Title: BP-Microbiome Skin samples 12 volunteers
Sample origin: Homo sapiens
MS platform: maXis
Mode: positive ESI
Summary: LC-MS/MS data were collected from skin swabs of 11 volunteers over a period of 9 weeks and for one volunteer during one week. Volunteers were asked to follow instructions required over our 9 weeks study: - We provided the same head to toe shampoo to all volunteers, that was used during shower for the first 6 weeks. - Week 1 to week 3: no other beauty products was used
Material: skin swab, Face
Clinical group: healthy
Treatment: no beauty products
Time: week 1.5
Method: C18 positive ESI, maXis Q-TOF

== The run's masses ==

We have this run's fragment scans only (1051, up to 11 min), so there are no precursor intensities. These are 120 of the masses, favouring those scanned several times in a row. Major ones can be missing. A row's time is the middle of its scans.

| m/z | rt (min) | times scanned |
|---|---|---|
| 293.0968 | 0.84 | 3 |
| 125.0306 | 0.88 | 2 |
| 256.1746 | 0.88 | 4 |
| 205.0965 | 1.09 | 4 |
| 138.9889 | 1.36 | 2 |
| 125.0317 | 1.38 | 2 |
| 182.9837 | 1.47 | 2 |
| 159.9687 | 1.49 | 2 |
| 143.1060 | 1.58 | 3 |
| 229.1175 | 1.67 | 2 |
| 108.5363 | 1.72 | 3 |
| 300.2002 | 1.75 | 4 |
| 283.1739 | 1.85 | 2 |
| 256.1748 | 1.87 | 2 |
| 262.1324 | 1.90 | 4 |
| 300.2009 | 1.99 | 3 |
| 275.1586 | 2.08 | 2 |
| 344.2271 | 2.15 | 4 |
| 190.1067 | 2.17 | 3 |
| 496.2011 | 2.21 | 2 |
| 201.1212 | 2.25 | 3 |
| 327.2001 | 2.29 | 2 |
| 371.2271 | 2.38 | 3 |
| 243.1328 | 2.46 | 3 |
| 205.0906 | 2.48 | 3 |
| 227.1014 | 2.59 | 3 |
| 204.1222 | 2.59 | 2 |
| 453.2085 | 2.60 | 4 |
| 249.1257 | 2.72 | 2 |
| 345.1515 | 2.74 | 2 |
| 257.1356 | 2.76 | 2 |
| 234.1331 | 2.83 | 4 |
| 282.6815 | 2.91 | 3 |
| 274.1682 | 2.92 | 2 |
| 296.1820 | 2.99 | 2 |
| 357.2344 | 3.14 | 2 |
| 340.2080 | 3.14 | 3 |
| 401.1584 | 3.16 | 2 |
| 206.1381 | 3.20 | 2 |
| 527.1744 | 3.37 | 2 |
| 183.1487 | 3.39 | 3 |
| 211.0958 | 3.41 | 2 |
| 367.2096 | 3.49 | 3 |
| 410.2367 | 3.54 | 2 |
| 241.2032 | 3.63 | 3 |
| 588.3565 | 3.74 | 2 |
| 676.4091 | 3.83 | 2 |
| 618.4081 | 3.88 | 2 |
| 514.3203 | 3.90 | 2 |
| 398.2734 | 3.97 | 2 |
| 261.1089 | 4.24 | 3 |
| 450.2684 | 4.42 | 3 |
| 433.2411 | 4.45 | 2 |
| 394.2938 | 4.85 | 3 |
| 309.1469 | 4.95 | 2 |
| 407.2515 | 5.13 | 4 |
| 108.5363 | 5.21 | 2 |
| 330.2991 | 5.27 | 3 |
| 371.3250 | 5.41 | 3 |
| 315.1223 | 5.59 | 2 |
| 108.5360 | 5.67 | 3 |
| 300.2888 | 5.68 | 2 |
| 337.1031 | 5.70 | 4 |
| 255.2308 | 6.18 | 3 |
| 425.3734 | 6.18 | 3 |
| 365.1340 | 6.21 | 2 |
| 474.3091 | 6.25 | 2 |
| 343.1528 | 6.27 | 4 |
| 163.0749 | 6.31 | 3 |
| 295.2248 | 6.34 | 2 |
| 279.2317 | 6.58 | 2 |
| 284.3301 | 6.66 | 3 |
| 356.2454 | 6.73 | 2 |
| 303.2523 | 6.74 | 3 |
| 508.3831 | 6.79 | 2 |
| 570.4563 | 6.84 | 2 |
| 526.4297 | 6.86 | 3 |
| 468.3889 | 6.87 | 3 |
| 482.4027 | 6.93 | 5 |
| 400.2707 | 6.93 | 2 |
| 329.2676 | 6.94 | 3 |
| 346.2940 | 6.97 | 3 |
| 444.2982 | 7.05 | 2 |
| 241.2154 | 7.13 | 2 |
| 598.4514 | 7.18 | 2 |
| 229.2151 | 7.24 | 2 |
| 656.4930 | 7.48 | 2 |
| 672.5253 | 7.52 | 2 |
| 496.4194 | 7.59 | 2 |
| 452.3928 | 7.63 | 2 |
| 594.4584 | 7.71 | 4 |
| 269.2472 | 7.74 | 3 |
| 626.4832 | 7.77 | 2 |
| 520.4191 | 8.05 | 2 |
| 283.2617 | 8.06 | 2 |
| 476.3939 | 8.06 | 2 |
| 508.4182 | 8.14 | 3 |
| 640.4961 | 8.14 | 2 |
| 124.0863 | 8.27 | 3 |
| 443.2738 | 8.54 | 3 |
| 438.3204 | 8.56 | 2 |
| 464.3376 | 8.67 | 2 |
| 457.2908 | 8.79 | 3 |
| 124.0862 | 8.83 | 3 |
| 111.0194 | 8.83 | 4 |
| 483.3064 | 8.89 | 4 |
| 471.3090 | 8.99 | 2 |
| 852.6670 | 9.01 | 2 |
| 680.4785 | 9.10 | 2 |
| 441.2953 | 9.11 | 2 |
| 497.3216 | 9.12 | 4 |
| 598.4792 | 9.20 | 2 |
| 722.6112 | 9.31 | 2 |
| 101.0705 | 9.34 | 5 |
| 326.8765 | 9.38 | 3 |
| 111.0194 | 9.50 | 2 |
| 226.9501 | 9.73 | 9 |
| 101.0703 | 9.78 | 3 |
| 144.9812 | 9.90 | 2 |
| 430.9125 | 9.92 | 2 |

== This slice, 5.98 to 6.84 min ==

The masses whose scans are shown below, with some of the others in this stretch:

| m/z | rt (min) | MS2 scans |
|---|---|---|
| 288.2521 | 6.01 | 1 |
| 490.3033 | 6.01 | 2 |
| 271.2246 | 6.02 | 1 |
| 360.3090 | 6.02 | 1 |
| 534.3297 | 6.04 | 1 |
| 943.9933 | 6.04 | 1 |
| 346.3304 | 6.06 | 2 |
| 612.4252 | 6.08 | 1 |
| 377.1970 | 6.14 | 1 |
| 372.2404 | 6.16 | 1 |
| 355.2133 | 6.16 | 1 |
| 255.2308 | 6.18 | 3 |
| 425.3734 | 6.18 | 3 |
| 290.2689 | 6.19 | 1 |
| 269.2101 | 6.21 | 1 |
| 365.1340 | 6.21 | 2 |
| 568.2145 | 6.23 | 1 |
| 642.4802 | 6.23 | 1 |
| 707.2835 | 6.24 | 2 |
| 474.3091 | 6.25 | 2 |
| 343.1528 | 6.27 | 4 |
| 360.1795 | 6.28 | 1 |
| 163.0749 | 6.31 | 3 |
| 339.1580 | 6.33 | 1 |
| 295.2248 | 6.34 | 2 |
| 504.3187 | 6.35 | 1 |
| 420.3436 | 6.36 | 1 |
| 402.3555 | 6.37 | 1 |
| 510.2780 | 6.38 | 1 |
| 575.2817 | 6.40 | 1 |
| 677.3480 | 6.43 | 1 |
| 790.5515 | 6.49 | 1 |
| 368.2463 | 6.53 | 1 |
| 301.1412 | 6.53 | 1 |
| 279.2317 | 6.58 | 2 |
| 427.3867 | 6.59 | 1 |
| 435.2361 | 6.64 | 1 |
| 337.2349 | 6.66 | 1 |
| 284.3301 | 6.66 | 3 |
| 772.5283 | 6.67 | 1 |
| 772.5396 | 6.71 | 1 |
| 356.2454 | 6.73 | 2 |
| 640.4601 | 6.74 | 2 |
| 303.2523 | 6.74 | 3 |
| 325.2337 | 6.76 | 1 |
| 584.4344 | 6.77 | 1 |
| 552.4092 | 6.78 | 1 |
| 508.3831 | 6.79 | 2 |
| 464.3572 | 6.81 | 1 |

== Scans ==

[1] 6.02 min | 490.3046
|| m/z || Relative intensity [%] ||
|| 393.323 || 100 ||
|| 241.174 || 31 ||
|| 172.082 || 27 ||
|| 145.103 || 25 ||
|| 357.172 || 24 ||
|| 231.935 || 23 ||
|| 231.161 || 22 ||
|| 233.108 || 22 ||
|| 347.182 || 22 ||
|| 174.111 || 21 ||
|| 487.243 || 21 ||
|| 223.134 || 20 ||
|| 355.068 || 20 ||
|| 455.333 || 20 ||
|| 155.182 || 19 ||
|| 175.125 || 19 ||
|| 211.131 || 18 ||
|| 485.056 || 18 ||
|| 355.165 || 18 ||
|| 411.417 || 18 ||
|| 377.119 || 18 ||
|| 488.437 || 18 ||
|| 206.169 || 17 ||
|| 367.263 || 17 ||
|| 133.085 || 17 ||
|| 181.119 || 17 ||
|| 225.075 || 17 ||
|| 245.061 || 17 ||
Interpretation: The ion is C21H48NO9S+. A better scan would help confirm this. Some main peaks are unassigned, so the spectrum may be mixed.

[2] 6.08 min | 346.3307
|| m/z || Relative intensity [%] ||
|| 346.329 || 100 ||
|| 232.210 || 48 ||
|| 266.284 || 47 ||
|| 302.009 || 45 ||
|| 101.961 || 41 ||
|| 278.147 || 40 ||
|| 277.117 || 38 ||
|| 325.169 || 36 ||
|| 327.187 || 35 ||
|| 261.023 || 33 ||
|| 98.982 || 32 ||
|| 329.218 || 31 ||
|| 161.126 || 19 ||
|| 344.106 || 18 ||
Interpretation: Tentative composition C20H44NO3+. A better scan would help confirm this. Some main peaks are unassigned, so the spectrum may be mixed.

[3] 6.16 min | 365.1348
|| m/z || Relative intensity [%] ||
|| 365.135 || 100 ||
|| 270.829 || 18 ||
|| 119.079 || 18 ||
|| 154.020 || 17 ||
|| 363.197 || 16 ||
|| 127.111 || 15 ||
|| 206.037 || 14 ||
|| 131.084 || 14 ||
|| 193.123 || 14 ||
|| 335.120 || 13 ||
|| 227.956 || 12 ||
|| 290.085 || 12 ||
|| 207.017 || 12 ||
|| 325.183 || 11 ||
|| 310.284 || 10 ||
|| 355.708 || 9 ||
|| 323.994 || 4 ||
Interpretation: The ion is C20H22NaO5+. Another ion of the same compound would help confirm this.

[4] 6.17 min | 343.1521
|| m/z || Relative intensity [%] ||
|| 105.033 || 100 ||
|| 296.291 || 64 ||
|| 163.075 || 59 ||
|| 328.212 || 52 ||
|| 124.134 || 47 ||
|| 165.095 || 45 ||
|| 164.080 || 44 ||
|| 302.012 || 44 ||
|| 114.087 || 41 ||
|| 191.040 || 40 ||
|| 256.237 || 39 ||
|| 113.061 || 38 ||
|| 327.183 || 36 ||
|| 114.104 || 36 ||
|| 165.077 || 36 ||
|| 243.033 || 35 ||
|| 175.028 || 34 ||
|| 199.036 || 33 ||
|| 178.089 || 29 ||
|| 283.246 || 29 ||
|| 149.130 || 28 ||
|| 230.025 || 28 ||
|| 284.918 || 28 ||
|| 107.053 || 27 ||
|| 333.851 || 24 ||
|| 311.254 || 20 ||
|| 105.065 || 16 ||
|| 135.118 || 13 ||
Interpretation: The ion is C20H23O5+. A better scan would help confirm this. Some main peaks are unassigned, so the spectrum may be mixed.

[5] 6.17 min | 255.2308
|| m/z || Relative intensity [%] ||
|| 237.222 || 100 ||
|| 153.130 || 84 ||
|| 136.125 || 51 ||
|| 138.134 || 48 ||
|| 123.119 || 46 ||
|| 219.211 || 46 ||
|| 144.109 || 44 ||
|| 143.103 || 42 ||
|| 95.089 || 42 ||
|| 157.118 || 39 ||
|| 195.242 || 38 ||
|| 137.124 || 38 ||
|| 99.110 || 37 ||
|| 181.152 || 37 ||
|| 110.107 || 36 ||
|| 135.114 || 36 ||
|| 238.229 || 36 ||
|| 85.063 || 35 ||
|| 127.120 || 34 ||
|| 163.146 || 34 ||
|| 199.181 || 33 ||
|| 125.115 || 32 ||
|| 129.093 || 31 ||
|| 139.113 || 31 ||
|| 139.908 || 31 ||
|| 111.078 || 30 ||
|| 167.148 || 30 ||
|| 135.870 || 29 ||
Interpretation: Tentative composition C16H31O2+. Some main peaks are unassigned, so the spectrum may be mixed.

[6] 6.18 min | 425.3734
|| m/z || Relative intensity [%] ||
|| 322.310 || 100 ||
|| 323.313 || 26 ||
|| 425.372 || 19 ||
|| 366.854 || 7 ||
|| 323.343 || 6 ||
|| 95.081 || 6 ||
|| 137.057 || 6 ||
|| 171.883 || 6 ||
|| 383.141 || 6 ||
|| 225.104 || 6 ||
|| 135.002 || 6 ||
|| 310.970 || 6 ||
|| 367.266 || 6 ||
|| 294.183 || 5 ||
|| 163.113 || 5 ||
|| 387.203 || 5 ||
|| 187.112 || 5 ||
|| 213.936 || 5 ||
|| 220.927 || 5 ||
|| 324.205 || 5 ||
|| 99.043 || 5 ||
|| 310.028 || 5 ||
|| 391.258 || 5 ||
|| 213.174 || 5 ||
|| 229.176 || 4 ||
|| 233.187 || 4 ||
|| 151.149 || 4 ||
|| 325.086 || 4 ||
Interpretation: Ion C25H49N2O3+, likely [M+H]+ of C25H48N2O3; structure open.
Candidates, with the chance of each:
CCCCCCCCC=CCCCCCCCC(=O)NCCC[N+](C)(C)CC(=O)[O-] as [M+H]+: 0.29
CCCCCCCCC=CCCCCCCCC(=O)NCCC[N+](C)(C)CC(=O)O as [M]+: 0.11
none of these: 0.60
Annotated peaks:
99.043 C5H7O2+
187.112 C13H15O+
233.187 C11H25N2O3+
322.310 C21H40NO+
323.343 C21H43N2+
425.372 C25H49N2O3+ (precursor)

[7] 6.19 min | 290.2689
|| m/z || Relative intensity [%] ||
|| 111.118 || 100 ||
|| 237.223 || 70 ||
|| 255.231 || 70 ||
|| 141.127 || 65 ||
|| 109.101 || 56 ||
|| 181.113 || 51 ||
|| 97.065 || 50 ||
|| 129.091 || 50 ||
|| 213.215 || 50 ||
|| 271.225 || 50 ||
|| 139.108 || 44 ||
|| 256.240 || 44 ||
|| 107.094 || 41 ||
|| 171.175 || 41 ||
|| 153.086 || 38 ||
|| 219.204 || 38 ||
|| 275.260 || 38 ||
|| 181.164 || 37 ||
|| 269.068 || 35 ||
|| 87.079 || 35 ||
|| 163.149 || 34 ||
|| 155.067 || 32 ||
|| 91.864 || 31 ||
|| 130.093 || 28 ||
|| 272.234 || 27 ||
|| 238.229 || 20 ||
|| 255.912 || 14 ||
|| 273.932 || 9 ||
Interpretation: Tentative composition C16H36NO3+. A better scan would help confirm this. Some main peaks are unassigned, so the spectrum may be mixed.

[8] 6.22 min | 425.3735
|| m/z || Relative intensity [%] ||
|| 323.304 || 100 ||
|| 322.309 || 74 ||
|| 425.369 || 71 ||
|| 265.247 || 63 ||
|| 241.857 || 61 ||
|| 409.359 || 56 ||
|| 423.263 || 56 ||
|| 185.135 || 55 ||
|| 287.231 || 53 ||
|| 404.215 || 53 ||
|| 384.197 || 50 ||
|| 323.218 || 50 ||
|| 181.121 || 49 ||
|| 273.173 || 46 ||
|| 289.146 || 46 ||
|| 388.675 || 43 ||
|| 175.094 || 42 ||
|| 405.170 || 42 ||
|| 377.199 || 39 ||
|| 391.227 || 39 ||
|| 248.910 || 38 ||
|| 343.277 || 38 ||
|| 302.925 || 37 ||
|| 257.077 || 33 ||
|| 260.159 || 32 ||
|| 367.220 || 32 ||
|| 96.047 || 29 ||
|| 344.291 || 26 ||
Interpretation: Tentative composition C25H49N2O3+. A better scan would help confirm this. Some main peaks are unassigned, so the spectrum may be mixed.

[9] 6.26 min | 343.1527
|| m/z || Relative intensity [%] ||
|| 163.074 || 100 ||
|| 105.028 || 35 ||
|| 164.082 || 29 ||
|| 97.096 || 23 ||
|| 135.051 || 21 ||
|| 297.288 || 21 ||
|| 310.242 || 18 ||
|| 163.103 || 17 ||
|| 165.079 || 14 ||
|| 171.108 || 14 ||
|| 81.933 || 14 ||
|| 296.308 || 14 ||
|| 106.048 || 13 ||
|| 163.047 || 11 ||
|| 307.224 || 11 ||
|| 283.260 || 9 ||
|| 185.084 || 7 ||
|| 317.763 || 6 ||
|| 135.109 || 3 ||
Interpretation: Likely Di(propylene glycol) dibenzoate, CC(COCC(C)OC(=O)c1ccccc1)OC(=O)c1ccccc1 (C20H22O5, [M+H]+). Some main peaks are unassigned, so the spectrum may be mixed.

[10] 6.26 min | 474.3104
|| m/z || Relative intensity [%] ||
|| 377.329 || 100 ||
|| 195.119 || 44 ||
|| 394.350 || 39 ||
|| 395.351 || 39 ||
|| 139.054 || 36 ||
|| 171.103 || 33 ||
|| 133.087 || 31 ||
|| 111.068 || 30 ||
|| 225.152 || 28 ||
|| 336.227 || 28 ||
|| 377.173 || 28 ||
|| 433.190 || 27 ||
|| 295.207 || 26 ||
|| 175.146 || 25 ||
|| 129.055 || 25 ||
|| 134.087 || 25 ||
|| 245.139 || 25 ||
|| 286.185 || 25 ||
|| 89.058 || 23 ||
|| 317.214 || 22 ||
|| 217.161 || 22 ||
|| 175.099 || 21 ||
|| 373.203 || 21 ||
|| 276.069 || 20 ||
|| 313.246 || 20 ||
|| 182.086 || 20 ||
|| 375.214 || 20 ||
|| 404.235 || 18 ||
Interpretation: Tentative composition C21H48NO8S+. Class: Organic sulfuric acids and derivatives. A better scan would help confirm this.
Annotated peaks:
89.058 C4H9O2+
129.055 C6H9O3+
133.087 C6H13O3+
139.054 C11H7+
171.103 C9H15O3+
175.146 C13H19+
182.086 C6H16NO3S+
195.119 C12H19S+
217.161 C12H25OS+
245.139 C12H21O5+
295.207 C18H31OS+
377.329 C21H45O5+

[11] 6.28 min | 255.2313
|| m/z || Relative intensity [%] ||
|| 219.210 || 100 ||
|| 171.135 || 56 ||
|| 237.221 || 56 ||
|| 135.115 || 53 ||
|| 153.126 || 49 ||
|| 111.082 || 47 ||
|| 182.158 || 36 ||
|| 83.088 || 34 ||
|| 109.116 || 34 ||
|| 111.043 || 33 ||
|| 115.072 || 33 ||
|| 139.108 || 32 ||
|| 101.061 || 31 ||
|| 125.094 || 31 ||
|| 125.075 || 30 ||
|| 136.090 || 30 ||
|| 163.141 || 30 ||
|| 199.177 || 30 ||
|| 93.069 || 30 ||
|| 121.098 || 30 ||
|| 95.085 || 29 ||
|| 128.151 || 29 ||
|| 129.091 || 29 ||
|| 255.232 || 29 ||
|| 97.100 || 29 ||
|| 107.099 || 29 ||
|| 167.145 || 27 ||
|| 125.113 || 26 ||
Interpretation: The ion is C16H31O2+. Some main peaks are unassigned, so the spectrum may be mixed.

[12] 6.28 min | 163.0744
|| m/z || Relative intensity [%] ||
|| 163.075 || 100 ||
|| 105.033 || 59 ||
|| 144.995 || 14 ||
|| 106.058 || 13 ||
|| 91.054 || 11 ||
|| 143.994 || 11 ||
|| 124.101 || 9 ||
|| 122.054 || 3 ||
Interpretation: Ion C10H11O2+, likely [M+H]+ of C10H10O2; structure open.
Candidates for C10H10O2 [M+H]+, with the chance of each:
Allyl benzoate, C=CCOC(=O)c1ccccc1: 0.43
Benzoylacetone, CC(=O)CC(=O)c1ccccc1: 0.06
none of these: 0.51
Annotated peaks:
91.054 C7H7+
105.033 C7H5O+
163.075 C10H11O2+ (precursor)

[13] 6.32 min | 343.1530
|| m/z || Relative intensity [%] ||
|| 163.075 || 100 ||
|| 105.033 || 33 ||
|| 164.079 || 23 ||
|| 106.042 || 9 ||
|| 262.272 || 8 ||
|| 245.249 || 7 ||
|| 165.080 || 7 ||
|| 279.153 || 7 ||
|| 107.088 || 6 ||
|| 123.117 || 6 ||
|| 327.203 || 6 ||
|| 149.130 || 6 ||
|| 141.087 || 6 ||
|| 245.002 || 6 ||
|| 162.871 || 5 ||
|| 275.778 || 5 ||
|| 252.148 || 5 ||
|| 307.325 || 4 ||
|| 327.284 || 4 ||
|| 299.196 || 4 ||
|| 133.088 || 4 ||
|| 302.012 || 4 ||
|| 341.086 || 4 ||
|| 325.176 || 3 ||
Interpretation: Tentatively Di(propylene glycol) dibenzoate, CC(COCC(C)OC(=O)c1ccccc1)OC(=O)c1ccccc1 (C20H22O5, [M+H]+). A better scan would help confirm this.
Candidates for C20H22O5 [M+H]+, with the chance of each:
Di(propylene glycol) dibenzoate, CC(COCC(C)OC(=O)c1ccccc1)OC(=O)c1ccccc1: 0.56
2-(2-benzoyloxypropoxy)propyl benzoate, CC(COC(=O)c1ccccc1)OCC(C)OC(=O)c1ccccc1: 0.06
3-(3-benzoyloxypropoxy)propyl benzoate, O=C(OCCCOCCCOC(=O)c1ccccc1)c1ccccc1: 0.05
none of these: 0.33
Annotated peaks:
105.033 C7H5O+
123.117 C9H15+
163.075 C10H11O2+

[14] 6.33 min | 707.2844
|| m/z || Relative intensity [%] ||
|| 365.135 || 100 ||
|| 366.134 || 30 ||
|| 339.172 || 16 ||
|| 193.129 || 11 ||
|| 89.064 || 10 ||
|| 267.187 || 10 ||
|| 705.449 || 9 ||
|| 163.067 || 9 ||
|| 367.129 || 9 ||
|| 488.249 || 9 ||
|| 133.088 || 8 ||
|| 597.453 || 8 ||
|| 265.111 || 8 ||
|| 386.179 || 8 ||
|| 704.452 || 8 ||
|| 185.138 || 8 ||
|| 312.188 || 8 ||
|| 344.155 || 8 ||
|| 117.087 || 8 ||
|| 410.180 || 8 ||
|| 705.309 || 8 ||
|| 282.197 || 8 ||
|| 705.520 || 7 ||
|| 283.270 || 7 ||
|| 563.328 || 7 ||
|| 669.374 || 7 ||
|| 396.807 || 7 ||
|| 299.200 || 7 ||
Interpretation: Appears at about the same time as scan 9, and together they fit one molecule, C20H22O5, as [M+H]+ there and [2M+Na]+ here. Tentatively Di(propylene glycol) dibenzoate, CC(COCC(C)OC(=O)c1ccccc1)OC(=O)c1ccccc1 or a related isomer (C20H22O5, [2M+Na]+). Another ion of the same compound would help confirm this.
Annotated peaks:
367.129 C23H20NaO3+

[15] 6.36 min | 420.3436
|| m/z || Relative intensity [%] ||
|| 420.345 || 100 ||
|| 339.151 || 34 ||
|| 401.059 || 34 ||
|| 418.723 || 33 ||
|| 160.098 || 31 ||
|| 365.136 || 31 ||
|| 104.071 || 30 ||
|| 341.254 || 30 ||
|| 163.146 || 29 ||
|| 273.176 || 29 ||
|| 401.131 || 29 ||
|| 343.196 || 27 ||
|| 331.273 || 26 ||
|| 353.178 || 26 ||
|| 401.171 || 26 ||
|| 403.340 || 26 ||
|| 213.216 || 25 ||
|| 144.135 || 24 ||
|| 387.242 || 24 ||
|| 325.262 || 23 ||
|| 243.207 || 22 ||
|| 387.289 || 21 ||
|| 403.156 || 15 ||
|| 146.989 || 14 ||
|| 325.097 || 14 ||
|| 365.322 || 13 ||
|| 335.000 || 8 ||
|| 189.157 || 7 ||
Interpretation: Tentative composition C26H46NO3+. A better scan would help confirm this. Some main peaks are unassigned, so the spectrum may be mixed.

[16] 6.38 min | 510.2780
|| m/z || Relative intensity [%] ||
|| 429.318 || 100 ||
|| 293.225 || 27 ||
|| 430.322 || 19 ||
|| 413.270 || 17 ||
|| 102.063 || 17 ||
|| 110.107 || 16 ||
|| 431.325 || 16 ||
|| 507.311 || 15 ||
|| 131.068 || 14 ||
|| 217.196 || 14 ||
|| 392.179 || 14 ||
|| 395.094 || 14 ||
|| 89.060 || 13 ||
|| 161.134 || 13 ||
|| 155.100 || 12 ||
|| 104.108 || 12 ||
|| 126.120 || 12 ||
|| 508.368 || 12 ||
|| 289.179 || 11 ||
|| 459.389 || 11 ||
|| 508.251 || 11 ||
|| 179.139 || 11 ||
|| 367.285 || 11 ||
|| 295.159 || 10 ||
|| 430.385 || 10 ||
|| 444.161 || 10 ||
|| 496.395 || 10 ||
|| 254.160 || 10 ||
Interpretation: Low-mass fragments fit 104.108 C5H14NO+, 89.060 C4H9O2+.

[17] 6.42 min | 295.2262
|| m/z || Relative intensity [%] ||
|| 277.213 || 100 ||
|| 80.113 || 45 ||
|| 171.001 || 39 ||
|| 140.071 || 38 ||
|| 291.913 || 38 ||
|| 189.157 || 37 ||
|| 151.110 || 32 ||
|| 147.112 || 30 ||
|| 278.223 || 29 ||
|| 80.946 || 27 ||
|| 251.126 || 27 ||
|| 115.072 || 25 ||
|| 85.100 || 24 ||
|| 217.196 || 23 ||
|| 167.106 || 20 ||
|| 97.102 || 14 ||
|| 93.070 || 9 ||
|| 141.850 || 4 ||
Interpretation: Tentative composition C18H31O3+. Some main peaks are unassigned, so the spectrum may be mixed.

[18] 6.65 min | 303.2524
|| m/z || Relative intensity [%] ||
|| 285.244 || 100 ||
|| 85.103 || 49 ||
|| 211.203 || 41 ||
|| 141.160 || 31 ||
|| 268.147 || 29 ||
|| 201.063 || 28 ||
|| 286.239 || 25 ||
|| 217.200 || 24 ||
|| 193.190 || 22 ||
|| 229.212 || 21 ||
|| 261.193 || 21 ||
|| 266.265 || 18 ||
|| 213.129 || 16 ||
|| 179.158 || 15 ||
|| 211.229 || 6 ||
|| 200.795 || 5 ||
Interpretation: Probably MG 14:0, C17H34O4, as [M+H]+. Some main peaks are unassigned, so the spectrum may be mixed.

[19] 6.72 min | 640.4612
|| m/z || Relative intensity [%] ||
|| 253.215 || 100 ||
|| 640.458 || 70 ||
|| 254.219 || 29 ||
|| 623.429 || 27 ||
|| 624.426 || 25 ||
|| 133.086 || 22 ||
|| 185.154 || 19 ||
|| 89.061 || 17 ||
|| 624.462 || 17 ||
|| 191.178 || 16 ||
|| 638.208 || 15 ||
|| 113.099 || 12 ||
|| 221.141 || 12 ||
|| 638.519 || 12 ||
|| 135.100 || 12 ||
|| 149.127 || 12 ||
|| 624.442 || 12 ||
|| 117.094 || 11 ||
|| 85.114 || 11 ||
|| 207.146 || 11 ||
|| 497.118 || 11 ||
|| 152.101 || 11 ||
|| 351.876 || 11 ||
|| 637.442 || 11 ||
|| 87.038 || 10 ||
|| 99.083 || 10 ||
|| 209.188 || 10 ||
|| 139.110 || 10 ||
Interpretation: Low-mass fragments fit 149.127 C6H17N2O2+, 89.061 C4H9O2+. Commonly read as 89.061 (polyethylene glycol unit), though other structures fit.

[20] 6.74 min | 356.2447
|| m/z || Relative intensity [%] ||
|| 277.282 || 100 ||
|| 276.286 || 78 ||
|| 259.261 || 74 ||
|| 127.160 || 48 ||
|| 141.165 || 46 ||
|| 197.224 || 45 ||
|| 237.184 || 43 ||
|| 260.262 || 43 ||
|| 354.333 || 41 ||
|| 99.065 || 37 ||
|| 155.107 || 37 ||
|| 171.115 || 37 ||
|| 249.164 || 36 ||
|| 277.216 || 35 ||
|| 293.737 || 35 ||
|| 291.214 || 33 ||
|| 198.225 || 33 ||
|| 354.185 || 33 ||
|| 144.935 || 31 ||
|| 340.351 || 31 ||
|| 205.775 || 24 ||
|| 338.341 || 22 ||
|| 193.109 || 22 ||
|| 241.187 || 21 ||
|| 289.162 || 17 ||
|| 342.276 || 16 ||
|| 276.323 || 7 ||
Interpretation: Tentative composition C19H34NO5+. A better scan would help confirm this. Some main peaks are unassigned, so the spectrum may be mixed.

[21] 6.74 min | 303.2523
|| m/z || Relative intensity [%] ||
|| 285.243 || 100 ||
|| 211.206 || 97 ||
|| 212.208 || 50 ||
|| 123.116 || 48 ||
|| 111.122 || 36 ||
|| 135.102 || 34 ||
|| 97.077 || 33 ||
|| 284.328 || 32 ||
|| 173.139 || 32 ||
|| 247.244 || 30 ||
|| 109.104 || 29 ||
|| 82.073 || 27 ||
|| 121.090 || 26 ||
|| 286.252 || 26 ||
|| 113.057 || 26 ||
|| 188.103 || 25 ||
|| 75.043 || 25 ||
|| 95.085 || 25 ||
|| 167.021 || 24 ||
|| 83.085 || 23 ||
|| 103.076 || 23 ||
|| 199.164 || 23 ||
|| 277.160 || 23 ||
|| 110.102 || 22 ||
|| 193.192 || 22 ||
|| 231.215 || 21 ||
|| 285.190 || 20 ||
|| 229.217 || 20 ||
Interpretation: Mass differences fit H2O to 285.243. Low-mass fragments fit 135.102 C6H15O3+, 97.077 C5H9N2+, 83.085 C6H11+, 75.043 C3H7O2+.

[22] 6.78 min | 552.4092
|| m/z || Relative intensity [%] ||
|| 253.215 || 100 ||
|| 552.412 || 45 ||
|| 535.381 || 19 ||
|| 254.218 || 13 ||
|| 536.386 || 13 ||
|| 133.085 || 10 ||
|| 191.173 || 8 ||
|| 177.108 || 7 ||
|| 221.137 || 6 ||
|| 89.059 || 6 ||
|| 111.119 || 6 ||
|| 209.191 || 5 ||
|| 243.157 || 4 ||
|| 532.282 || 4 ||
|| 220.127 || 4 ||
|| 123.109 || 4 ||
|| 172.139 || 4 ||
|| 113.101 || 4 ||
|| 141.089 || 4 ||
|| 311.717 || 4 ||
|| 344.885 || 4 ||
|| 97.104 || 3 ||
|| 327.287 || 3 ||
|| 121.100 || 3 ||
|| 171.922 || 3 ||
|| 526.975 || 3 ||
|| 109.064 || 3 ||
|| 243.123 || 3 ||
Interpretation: Mass differences fit NH3 to 535.381. Low-mass fragments fit 89.059 C4H9O2+.

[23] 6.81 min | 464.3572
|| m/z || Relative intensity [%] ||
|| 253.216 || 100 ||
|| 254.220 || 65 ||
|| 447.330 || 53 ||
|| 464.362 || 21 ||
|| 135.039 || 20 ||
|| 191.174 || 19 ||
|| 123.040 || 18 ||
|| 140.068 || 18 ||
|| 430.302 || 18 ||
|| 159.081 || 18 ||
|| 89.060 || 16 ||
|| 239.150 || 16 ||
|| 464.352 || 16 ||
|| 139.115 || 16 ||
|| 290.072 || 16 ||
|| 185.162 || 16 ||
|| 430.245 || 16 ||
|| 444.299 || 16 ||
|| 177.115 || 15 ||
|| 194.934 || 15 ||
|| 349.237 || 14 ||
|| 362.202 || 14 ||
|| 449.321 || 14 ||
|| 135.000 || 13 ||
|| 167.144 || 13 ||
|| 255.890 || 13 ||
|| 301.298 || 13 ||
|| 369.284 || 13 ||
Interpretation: Mass differences fit NH3 to 447.330. Low-mass fragments fit 89.060 C4H9O2+. Commonly read as 89.060 (polyethylene glycol unit), though other structures fit.

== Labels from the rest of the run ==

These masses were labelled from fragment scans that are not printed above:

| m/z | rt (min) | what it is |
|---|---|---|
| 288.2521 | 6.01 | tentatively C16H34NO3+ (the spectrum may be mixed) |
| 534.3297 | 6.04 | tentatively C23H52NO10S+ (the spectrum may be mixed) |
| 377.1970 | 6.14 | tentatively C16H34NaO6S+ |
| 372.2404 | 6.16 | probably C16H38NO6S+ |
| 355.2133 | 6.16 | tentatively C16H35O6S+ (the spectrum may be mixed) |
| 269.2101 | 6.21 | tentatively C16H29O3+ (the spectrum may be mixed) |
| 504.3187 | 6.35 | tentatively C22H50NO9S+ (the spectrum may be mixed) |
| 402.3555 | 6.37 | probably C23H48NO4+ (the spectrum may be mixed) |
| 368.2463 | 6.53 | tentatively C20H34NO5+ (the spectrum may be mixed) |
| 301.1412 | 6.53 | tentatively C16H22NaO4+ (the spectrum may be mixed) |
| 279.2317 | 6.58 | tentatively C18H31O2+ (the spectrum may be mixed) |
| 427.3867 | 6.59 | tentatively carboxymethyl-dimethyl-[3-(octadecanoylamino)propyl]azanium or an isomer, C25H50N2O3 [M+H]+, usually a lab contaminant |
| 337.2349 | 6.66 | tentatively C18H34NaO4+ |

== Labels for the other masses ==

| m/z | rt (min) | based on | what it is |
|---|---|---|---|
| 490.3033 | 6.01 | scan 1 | probably C21H48NO9S+ (the spectrum may be mixed) |
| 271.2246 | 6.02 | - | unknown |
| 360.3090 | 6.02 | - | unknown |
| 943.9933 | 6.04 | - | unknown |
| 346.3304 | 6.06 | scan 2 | tentatively C20H44NO3+ (the spectrum may be mixed) |
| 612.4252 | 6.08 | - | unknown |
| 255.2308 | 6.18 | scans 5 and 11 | tentatively C16H31O2+ (the spectrum may be mixed) |
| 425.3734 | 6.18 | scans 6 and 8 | probably C25H48N2O3 [M+H]+ |
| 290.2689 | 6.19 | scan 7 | tentatively C16H36NO3+ (the spectrum may be mixed) |
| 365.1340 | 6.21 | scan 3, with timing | probably [M+Na]+ of the molecule that gives 343.1528 (likely Di(propylene glycol) dibenzoate), usually a lab contaminant |
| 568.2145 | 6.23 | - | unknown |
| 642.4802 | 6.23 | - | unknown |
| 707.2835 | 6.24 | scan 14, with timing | probably [2M+Na]+ of the molecule that gives 343.1528 (likely Di(propylene glycol) dibenzoate), usually a lab contaminant |
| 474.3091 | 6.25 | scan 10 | tentatively C21H48NO8S+ |
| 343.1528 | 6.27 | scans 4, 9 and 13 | likely Di(propylene glycol) dibenzoate, C20H22O5 [M+H]+ (the spectrum may be mixed), usually a lab contaminant |
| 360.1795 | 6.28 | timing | probably [M+NH4]+ of the molecule that gives 343.1528 (likely Di(propylene glycol) dibenzoate), usually a lab contaminant |
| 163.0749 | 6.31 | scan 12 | probably C10H10O2 [M+H]+ |
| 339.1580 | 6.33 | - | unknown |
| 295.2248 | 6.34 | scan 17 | tentatively C18H31O3+ (the spectrum may be mixed) |
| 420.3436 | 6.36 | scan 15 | tentatively C26H46NO3+ (the spectrum may be mixed) |
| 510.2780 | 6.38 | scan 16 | unknown |
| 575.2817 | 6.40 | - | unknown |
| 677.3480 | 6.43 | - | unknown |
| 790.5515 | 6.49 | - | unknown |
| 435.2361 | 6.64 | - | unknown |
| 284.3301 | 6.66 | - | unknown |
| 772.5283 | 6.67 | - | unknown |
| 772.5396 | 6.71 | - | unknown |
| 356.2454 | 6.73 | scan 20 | tentatively C19H34NO5+ (the spectrum may be mixed), in a PEG-type series, so probably a contaminant |
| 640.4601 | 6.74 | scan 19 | unknown |
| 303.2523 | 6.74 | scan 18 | likely MG 14:0, C17H34O4 [M+H]+ (the spectrum may be mixed) |
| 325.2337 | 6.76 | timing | probably [M+Na]+ of the molecule that gives 303.2523 (likely MG 14:0) |
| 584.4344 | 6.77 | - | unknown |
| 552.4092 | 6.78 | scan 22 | unknown |
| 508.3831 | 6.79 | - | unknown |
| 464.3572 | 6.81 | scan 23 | unknown |

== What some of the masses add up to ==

- At 6.27 min, 4 masses probably come from one molecule, likely Di(propylene glycol) dibenzoate (C20H22O5), usually a lab contaminant: 343.1528 [M+H]+, 365.1340 [M+Na]+, 360.1795 [M+NH4]+ and 707.2835 [2M+Na]+.
- At 6.74 min, 2 masses probably come from one molecule, likely MG 14:0 (C17H34O4): 303.2523 [M+H]+ and 325.2337 [M+Na]+.